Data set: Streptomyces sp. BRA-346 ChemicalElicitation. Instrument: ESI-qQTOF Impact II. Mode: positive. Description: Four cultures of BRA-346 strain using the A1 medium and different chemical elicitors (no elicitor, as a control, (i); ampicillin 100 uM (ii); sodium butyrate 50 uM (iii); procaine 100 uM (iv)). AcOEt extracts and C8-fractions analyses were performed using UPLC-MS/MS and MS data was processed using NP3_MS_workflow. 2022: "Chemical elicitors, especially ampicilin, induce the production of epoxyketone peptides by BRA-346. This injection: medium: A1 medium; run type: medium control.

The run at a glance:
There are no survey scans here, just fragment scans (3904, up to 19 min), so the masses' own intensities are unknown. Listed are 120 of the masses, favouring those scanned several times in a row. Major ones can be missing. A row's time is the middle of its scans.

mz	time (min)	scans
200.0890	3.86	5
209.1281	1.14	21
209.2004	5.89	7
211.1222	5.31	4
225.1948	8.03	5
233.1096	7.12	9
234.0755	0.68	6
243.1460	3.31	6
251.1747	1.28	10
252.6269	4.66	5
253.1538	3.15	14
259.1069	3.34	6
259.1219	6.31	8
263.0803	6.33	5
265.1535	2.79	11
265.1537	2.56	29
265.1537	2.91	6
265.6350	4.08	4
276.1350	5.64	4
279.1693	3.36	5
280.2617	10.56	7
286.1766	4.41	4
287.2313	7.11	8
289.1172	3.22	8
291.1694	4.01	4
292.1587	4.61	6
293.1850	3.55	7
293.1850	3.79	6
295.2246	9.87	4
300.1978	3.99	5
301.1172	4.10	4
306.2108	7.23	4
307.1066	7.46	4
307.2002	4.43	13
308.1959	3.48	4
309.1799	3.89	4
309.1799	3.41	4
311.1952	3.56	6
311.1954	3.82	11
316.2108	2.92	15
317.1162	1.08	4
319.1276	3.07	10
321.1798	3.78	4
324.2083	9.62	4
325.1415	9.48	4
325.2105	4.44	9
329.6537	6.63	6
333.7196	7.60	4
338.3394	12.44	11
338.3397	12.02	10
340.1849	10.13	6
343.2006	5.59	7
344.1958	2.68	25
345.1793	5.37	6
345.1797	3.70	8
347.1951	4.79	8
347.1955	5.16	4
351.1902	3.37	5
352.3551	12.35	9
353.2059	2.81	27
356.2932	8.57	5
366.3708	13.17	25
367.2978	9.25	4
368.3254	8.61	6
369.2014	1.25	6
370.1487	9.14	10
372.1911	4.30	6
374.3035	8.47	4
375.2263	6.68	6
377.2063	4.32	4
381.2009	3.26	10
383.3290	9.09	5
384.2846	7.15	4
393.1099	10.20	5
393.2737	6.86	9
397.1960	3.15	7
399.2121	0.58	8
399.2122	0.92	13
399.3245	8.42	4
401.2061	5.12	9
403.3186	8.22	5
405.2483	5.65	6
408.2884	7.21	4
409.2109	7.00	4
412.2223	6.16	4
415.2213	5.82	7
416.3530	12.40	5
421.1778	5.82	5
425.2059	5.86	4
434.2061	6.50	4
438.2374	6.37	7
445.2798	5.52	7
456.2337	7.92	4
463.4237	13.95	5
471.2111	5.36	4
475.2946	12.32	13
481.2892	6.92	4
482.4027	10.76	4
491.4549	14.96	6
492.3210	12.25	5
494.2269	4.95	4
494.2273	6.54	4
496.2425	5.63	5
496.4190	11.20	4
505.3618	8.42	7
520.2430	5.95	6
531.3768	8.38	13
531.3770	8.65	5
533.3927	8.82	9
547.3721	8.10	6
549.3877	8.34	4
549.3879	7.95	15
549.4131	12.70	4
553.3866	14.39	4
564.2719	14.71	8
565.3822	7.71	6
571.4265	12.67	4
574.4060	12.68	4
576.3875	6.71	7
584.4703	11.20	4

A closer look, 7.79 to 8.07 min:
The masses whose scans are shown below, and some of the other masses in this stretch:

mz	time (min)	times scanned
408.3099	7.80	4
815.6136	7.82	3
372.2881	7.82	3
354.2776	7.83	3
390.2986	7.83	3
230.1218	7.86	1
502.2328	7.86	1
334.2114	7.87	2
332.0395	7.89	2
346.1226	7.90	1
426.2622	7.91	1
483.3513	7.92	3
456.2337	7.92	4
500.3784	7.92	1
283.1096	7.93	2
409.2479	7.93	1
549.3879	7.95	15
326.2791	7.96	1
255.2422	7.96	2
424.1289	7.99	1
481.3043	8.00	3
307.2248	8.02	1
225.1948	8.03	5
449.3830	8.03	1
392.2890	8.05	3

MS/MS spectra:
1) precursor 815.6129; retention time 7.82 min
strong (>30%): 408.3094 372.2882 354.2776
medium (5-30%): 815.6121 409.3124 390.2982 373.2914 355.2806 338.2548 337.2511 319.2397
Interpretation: Composition C48H83N2O8+; not identified further.
Peak assignments: 319.2397 C24H31+ | 337.2511 C24H33O+ | 354.2776 C24H36NO+ | 372.2882 C24H38NO2+ | 390.2982 C24H40NO3+ | 408.3094 C24H42NO4+ | 815.6121 C48H83N2O8+ (precursor)

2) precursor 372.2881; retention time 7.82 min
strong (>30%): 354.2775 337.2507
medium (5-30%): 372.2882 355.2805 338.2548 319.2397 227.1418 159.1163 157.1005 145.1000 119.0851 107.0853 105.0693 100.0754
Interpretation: Composition C24H38NO2+; not identified further. Class: Steroids and steroid derivatives.
Peak assignments: 100.0754 C5H10NO+ | 105.0693 C8H9+ | 107.0853 C8H11+ | 119.0851 C9H11+ | 145.1000 C11H13+ | 157.1005 C12H13+ | 159.1163 C12H15+ | 227.1418 C16H19O+ | 319.2397 C24H31+ | 337.2507 C24H33O+ | 354.2775 C24H36NO+ | 372.2882 C24H38NO2+ (precursor)

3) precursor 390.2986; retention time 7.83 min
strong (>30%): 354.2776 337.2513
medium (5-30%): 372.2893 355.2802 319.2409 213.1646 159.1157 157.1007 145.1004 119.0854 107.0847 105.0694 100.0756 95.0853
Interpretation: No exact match. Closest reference: glycocholic acid, CC(CCC(=O)NCC(=O)O)C1CCC2C3C(O)CC4CC(O)CCC4(C)C3CC(O)C12C ([M+H-H2O]+ 448.3057), shifted by -58.0055 (-C2H2O2). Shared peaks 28, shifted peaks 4. That gives C24H40NO3+. The link is tentative.
Peak assignments: 95.0853 C7H11+ | 100.0756 C5H10NO+ | 105.0694 C8H9+ | 107.0847 C8H11+ | 119.0854 C9H11+ | 145.1004 C11H13+ | 157.1007 C12H13+ | 159.1157 C12H15+ | 319.2409 C24H31+ | 337.2513 C24H33O+ | 354.2776 C24H36NO+ | 372.2893 C24H38NO2+

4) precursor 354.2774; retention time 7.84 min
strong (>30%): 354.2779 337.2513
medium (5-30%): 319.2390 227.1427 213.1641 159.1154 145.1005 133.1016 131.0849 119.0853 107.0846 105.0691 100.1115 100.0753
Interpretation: Composition C24H36NO+; not identified further. Class: Steroids and steroid derivatives. Possibly formed in the source.
Peak assignments: 100.0753 C5H10NO+ | 100.1115 C6H14N+ | 105.0691 C8H9+ | 107.0846 C8H11+ | 119.0853 C9H11+ | 131.0849 C10H11+ | 133.1016 C10H13+ | 145.1005 C11H13+ | 159.1154 C12H15+ | 213.1641 C16H21+ | 227.1427 C16H19O+ | 319.2390 C24H31+ | 337.2513 C24H33O+ | 354.2779 C24H36NO+ (precursor)

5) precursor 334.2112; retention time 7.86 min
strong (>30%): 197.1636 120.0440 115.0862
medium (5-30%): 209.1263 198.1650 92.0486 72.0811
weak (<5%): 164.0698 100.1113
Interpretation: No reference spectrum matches. Formula candidates: C18H28N3O3+ 0.61. If right, neutral C18H27N3O3, [M+H]+. Assuming C18H28N3O3+: assigned product ions: 209.1263 C11H17N2O2+, 197.1636 C11H21N2O+, 164.0698 C9H10NO2+, 115.0862 C5H11N2O+, 100.1113 C6H14N+, 92.0486 C6H6N+, 72.0811 C4H10N+.

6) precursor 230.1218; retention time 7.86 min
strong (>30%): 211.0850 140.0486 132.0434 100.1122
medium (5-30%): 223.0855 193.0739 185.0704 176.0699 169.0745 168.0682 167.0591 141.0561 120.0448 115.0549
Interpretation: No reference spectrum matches. No formula scored well. Fragments with one fitting formula: 100.1122 C6H14N+.

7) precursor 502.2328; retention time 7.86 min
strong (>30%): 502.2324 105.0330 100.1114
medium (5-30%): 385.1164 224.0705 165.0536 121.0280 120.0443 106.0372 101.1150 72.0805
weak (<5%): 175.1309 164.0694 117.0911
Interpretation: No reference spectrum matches. No formula scored well. Fragments with one fitting formula: 100.1114 C6H14N+, 72.0805 C4H10N+.

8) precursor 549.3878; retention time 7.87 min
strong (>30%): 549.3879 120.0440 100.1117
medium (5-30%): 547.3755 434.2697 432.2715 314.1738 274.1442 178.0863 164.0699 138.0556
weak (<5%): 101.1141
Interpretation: Best ion formula, uncertain: C31H53N2O6+. This scan alone may not settle the call.
Peak assignments: 100.1117 C6H14N+ | 164.0699 C9H10NO2+ | 178.0863 C10H12NO2+ | 432.2715 C25H38NO5+ | 549.3879 C31H53N2O6+ (precursor)

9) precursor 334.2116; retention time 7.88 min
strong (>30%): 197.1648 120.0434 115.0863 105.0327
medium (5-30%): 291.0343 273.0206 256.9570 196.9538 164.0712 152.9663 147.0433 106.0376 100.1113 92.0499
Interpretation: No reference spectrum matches. Formula candidates: C18H28N3O3+ 0.21. Fragments with one fitting formula: 115.0863 C5H11N2O+, 100.1113 C6H14N+, 92.0499 C6H6N+.

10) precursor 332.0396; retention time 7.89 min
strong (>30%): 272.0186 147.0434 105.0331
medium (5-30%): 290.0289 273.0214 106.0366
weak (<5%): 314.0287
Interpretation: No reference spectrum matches. No formula scored well. Mass differences fit C2H2O to 290.0289, C2H4O2 to 272.0186.

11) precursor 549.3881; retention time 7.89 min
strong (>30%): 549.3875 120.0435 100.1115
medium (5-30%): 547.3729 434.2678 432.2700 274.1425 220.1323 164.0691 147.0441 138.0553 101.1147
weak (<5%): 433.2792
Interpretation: Best ion formula, uncertain: C31H53N2O6+. This scan alone may not settle the call.
Peak assignments: 100.1115 C6H14N+ | 138.0553 C7H8NO2+ | 147.0441 C9H7O2+ | 164.0691 C9H10NO2+ | 220.1323 C13H18NO2+ | 274.1425 C16H20NO3+ | 432.2700 C25H38NO5+ | 549.3875 C31H53N2O6+ (precursor)

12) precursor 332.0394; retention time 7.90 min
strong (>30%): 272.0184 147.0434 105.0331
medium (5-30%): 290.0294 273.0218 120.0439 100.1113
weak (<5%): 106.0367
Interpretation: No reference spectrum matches. Formula candidates: C15H10NO8+ 0.87. If right, neutral C15H9NO8, [M+H]+. Assuming C15H10NO8+: assigned product ions: 290.0294 C13H8NO7+, 147.0434 C9H7O2+, 105.0331 C7H5O+. Mass differences fit C2H2O to 290.0294, C2H4O2 to 272.0184.

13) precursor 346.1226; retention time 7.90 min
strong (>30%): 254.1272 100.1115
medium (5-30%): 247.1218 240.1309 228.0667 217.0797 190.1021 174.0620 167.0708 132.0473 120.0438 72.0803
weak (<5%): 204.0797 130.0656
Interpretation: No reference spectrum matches. No formula scored well. Mass differences fit C5H7NO3 to 217.0797. Fragments with one fitting formula: 100.1115 C6H14N+, 72.0803 C4H10N+.

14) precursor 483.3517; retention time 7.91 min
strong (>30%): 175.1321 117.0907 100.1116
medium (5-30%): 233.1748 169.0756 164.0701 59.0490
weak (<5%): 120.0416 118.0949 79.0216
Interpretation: [M+H]+ of C24H50O9; best candidate, uncertain: PPG (8), CC(O)COC(C)COC(C)COC(C)COC(C)COC(C)COC(C)COC(C)CO. Class: Organooxygen compounds.
Peak assignments: 59.0490 C3H7O+ | 117.0907 C6H13O2+ | 175.1321 C9H19O3+ | 233.1748 C12H25O4+
Chance of each structure for C24H50O9 [M+H]+: PPG (8), CC(O)COC(C)COC(C)COC(C)COC(C)COC(C)COC(C)COC(C)CO: 0.58 | CC(O)COC(C)COC(C)COC(C)COCC(C)OCC(C)OCC(C)OCC(C)O: 0.06 | OCCCOCCCOCCCOCCCOCCCOCCCOCCCOCCCO: 0.06 | not listed: 0.30

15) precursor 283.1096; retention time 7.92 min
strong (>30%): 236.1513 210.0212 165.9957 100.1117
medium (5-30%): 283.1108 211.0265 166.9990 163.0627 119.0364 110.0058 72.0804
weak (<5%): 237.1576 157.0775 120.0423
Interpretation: Best ion formula, uncertain: C13H19N2O3S+.
Peak assignments: 72.0804 C4H10N+ | 100.1117 C6H14N+ | 110.0058 C5H4NS+ | 157.0775 C7H13N2S+ | 165.9957 C7H4NO2S+ | 210.0212 C9H8NO3S+ | 283.1108 C13H19N2O3S+ (precursor)

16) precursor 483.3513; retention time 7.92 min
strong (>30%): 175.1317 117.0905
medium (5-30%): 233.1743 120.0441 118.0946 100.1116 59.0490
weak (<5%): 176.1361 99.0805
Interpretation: [M+H]+ of C24H50O9; best candidate, uncertain: PPG (8), CC(O)COC(C)COC(C)COC(C)COC(C)COC(C)COC(C)COC(C)CO. Class: Organooxygen compounds.
Peak assignments: 59.0490 C3H7O+ | 99.0805 C6H11O+ | 117.0905 C6H13O2+ | 175.1317 C9H19O3+ | 233.1743 C12H25O4+
Chance of each structure for C24H50O9 [M+H]+: PPG (8), CC(O)COC(C)COC(C)COC(C)COC(C)COC(C)COC(C)COC(C)CO: 0.58 | CC(O)COC(C)COC(C)COC(C)COCC(C)OCC(C)OCC(C)OCC(C)O: 0.06 | OCCCOCCCOCCCOCCCOCCCOCCCOCCCOCCCO: 0.06 | not listed: 0.30

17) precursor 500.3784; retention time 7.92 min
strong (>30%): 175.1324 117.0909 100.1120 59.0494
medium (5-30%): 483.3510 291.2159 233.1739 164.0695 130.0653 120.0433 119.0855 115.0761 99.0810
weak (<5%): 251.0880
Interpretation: Comes out with scan 14, and the two masses fit one molecule, C24H50O9, as [M+H]+ there and [M+NH4]+ here. That would make the ion C24H54NO9+.
Peak assignments: 59.0494 C3H7O+ | 99.0810 C6H11O+ | 117.0909 C6H13O2+ | 119.0855 C9H11+ | 164.0695 C9H10NO2+ | 175.1324 C9H19O3+ | 233.1739 C12H25O4+ | 483.3510 C24H51O9+

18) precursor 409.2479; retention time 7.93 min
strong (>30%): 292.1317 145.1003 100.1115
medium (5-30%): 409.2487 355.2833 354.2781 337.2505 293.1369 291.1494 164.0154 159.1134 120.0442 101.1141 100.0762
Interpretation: Best ion formula, uncertain: C25H33N2O3+.
Peak assignments: 100.0762 C5H10NO+ | 100.1115 C6H14N+ | 145.1003 C11H13+ | 291.1494 C19H19N2O+ | 292.1317 C19H18NO2+ | 337.2505 C24H33O+ | 409.2487 C25H33N2O3+ (precursor)

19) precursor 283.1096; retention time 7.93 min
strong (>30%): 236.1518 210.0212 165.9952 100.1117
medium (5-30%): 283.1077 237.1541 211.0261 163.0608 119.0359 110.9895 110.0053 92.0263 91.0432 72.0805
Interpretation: Best ion formula, uncertain: C13H19N2O3S+.
Peak assignments: 72.0805 C4H10N+ | 100.1117 C6H14N+ | 110.0053 C5H4NS+ | 110.9895 C5H3OS+ | 165.9952 C7H4NO2S+ | 210.0212 C9H8NO3S+ | 283.1077 C13H19N2O3S+ (precursor)

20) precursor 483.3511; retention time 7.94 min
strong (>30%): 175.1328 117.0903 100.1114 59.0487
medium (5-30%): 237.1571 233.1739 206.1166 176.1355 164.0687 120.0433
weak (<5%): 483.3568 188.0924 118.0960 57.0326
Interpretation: Likely PPG (8), CC(O)COC(C)COC(C)COC(C)COC(C)COC(C)COC(C)COC(C)CO (C24H50O9, [M+H]+). Class: Organooxygen compounds.
Peak assignments: 57.0326 C3H5O+ | 59.0487 C3H7O+ | 117.0903 C6H13O2+ | 175.1328 C9H19O3+ | 233.1739 C12H25O4+
Chance of each structure for C24H50O9 [M+H]+: PPG (8), CC(O)COC(C)COC(C)COC(C)COC(C)COC(C)COC(C)COC(C)CO: 0.77 | CC(O)COC(C)COC(C)COC(C)COCC(C)OCC(C)OCC(C)OCC(C)O: 0.11 | CC(O)COCC(C)OC(C)(C)OC(C)COCC(C)OC(C)(C)OC(C)COCC(C)O: 0.04 | not listed: 0.08

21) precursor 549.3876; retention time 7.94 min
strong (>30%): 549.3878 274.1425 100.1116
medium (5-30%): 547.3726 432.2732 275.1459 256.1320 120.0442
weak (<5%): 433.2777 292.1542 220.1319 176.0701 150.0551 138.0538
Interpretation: Best ion formula, uncertain: C31H53N2O6+. This scan alone may not settle the call.
Peak assignments: 100.1116 C6H14N+ | 138.0538 C7H8NO2+ | 150.0551 C8H8NO2+ | 176.0701 C10H10NO2+ | 220.1319 C13H18NO2+ | 256.1320 C16H18NO2+ | 274.1425 C16H20NO3+ | 292.1542 C16H22NO4+ | 432.2732 C25H38NO5+ | 549.3878 C31H53N2O6+ (precursor)

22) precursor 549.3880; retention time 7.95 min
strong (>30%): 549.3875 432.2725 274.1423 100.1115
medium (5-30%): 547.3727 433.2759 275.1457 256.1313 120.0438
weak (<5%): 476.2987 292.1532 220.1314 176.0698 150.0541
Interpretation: Best ion formula, uncertain: C31H53N2O6+. This scan alone may not settle the call.
Peak assignments: 100.1115 C6H14N+ | 150.0541 C8H8NO2+ | 176.0698 C10H10NO2+ | 220.1314 C13H18NO2+ | 256.1313 C16H18NO2+ | 274.1423 C16H20NO3+ | 292.1532 C16H22NO4+ | 432.2725 C25H38NO5+ | 476.2987 C27H42NO6+ | 549.3875 C31H53N2O6+ (precursor)

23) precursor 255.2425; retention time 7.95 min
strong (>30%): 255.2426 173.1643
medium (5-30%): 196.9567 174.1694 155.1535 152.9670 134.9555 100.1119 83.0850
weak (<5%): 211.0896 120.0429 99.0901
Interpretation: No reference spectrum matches. Formula candidates: C15H31N2O+ 0.42. Fragments with one fitting formula: 155.1535 C9H19N2+, 100.1119 C6H14N+, 83.0850 C6H11+.

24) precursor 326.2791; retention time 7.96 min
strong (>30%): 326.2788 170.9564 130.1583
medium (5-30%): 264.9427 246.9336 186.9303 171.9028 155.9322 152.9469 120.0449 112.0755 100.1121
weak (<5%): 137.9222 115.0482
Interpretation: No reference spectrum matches. No formula scored well. Fragments with one fitting formula: 130.1583 C8H20N+, 100.1121 C6H14N+.

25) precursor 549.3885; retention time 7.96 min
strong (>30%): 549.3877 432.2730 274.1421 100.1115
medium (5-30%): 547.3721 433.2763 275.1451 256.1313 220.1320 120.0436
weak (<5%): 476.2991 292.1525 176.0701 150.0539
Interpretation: Best ion formula, uncertain: C31H53N2O6+. This scan alone may not settle the call.
Peak assignments: 100.1115 C6H14N+ | 150.0539 C8H8NO2+ | 176.0701 C10H10NO2+ | 220.1320 C13H18NO2+ | 256.1313 C16H18NO2+ | 274.1421 C16H20NO3+ | 292.1525 C16H22NO4+ | 432.2730 C25H38NO5+ | 476.2991 C27H42NO6+ | 549.3877 C31H53N2O6+ (precursor)

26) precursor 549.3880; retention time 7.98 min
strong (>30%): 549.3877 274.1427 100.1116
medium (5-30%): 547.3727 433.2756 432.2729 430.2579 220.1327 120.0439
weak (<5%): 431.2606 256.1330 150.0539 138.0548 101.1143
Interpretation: Best ion formula, uncertain: C31H53N2O6+. This scan alone may not settle the call.
Peak assignments: 100.1116 C6H14N+ | 138.0548 C7H8NO2+ | 150.0539 C8H8NO2+ | 220.1327 C13H18NO2+ | 256.1330 C16H18NO2+ | 274.1427 C16H20NO3+ | 432.2729 C25H38NO5+ | 549.3877 C31H53N2O6+ (precursor)

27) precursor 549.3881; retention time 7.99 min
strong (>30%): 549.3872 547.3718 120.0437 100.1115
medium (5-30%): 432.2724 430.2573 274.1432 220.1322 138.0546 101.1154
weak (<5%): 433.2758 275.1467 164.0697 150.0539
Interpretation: Best ion formula, uncertain: C31H53N2O6+. This scan alone may not settle the call.
Peak assignments: 100.1115 C6H14N+ | 138.0546 C7H8NO2+ | 150.0539 C8H8NO2+ | 164.0697 C9H10NO2+ | 220.1322 C13H18NO2+ | 274.1432 C16H20NO3+ | 432.2724 C25H38NO5+ | 549.3872 C31H53N2O6+ (precursor)

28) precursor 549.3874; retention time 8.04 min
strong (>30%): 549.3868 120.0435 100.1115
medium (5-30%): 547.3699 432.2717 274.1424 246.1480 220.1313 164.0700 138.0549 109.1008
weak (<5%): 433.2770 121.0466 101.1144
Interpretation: Composition C31H53N2O6+; not identified further. This scan alone may not settle the call.
Peak assignments: 100.1115 C6H14N+ | 109.1008 C8H13+ | 138.0549 C7H8NO2+ | 164.0700 C9H10NO2+ | 220.1313 C13H18NO2+ | 246.1480 C15H20NO2+ | 274.1424 C16H20NO3+ | 432.2717 C25H38NO5+ | 549.3868 C31H53N2O6+ (precursor)

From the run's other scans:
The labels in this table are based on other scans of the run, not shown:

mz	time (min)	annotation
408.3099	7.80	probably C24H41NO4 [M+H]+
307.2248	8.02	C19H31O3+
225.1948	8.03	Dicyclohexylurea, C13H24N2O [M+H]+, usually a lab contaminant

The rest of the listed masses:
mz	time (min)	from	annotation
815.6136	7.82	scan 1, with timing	probably [2M+H]+ of the molecule that gives 408.3099 (C24H41NO4)
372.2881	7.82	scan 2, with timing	probably [M+H-2H2O]+ of the molecule that gives 408.3099 (C24H41NO4)
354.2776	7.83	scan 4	C24H36NO+
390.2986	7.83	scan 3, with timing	probably [M+H-H2O]+ of the molecule that gives 408.3099 (C24H41NO4)
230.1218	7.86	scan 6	unlabelled
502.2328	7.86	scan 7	unlabelled
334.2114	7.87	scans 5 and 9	unlabelled
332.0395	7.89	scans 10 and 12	unlabelled
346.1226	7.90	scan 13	unlabelled
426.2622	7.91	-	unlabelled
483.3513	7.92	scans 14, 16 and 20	likely PPG (8), C24H50O9 [M+H]+, usually a lab contaminant
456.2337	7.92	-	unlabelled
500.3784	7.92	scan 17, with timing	probably [M+NH4]+ of the molecule that gives 483.3513 (likely PPG (8)), usually a lab contaminant
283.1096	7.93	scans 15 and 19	tentatively C13H19N2O3S+
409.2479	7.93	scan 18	tentatively C25H33N2O3+
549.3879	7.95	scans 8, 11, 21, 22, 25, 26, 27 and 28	tentatively C31H53N2O6+
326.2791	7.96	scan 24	unlabelled
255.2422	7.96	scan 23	unlabelled
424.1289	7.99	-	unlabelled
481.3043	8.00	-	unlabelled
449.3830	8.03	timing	probably [2M+H]+ of the molecule that gives 225.1948 (Dicyclohexylurea), usually a lab contaminant
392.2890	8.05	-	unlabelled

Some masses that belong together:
- At 7.80 min, 4 masses probably come from one molecule, C24H41NO4: 408.3099 [M+H]+, 390.2986 [M+H-H2O]+, 372.2881 [M+H-2H2O]+ and 815.6136 [2M+H]+.
- At 7.92 min, 2 masses probably come from one molecule, likely PPG (8) (C24H50O9), usually a lab contaminant: 483.3513 [M+H]+ and 500.3784 [M+NH4]+.
- At 8.03 min, 2 masses probably come from one molecule, Dicyclohexylurea (C13H24N2O), usually a lab contaminant: 225.1948 [M+H]+ and 449.3830 [2M+H]+.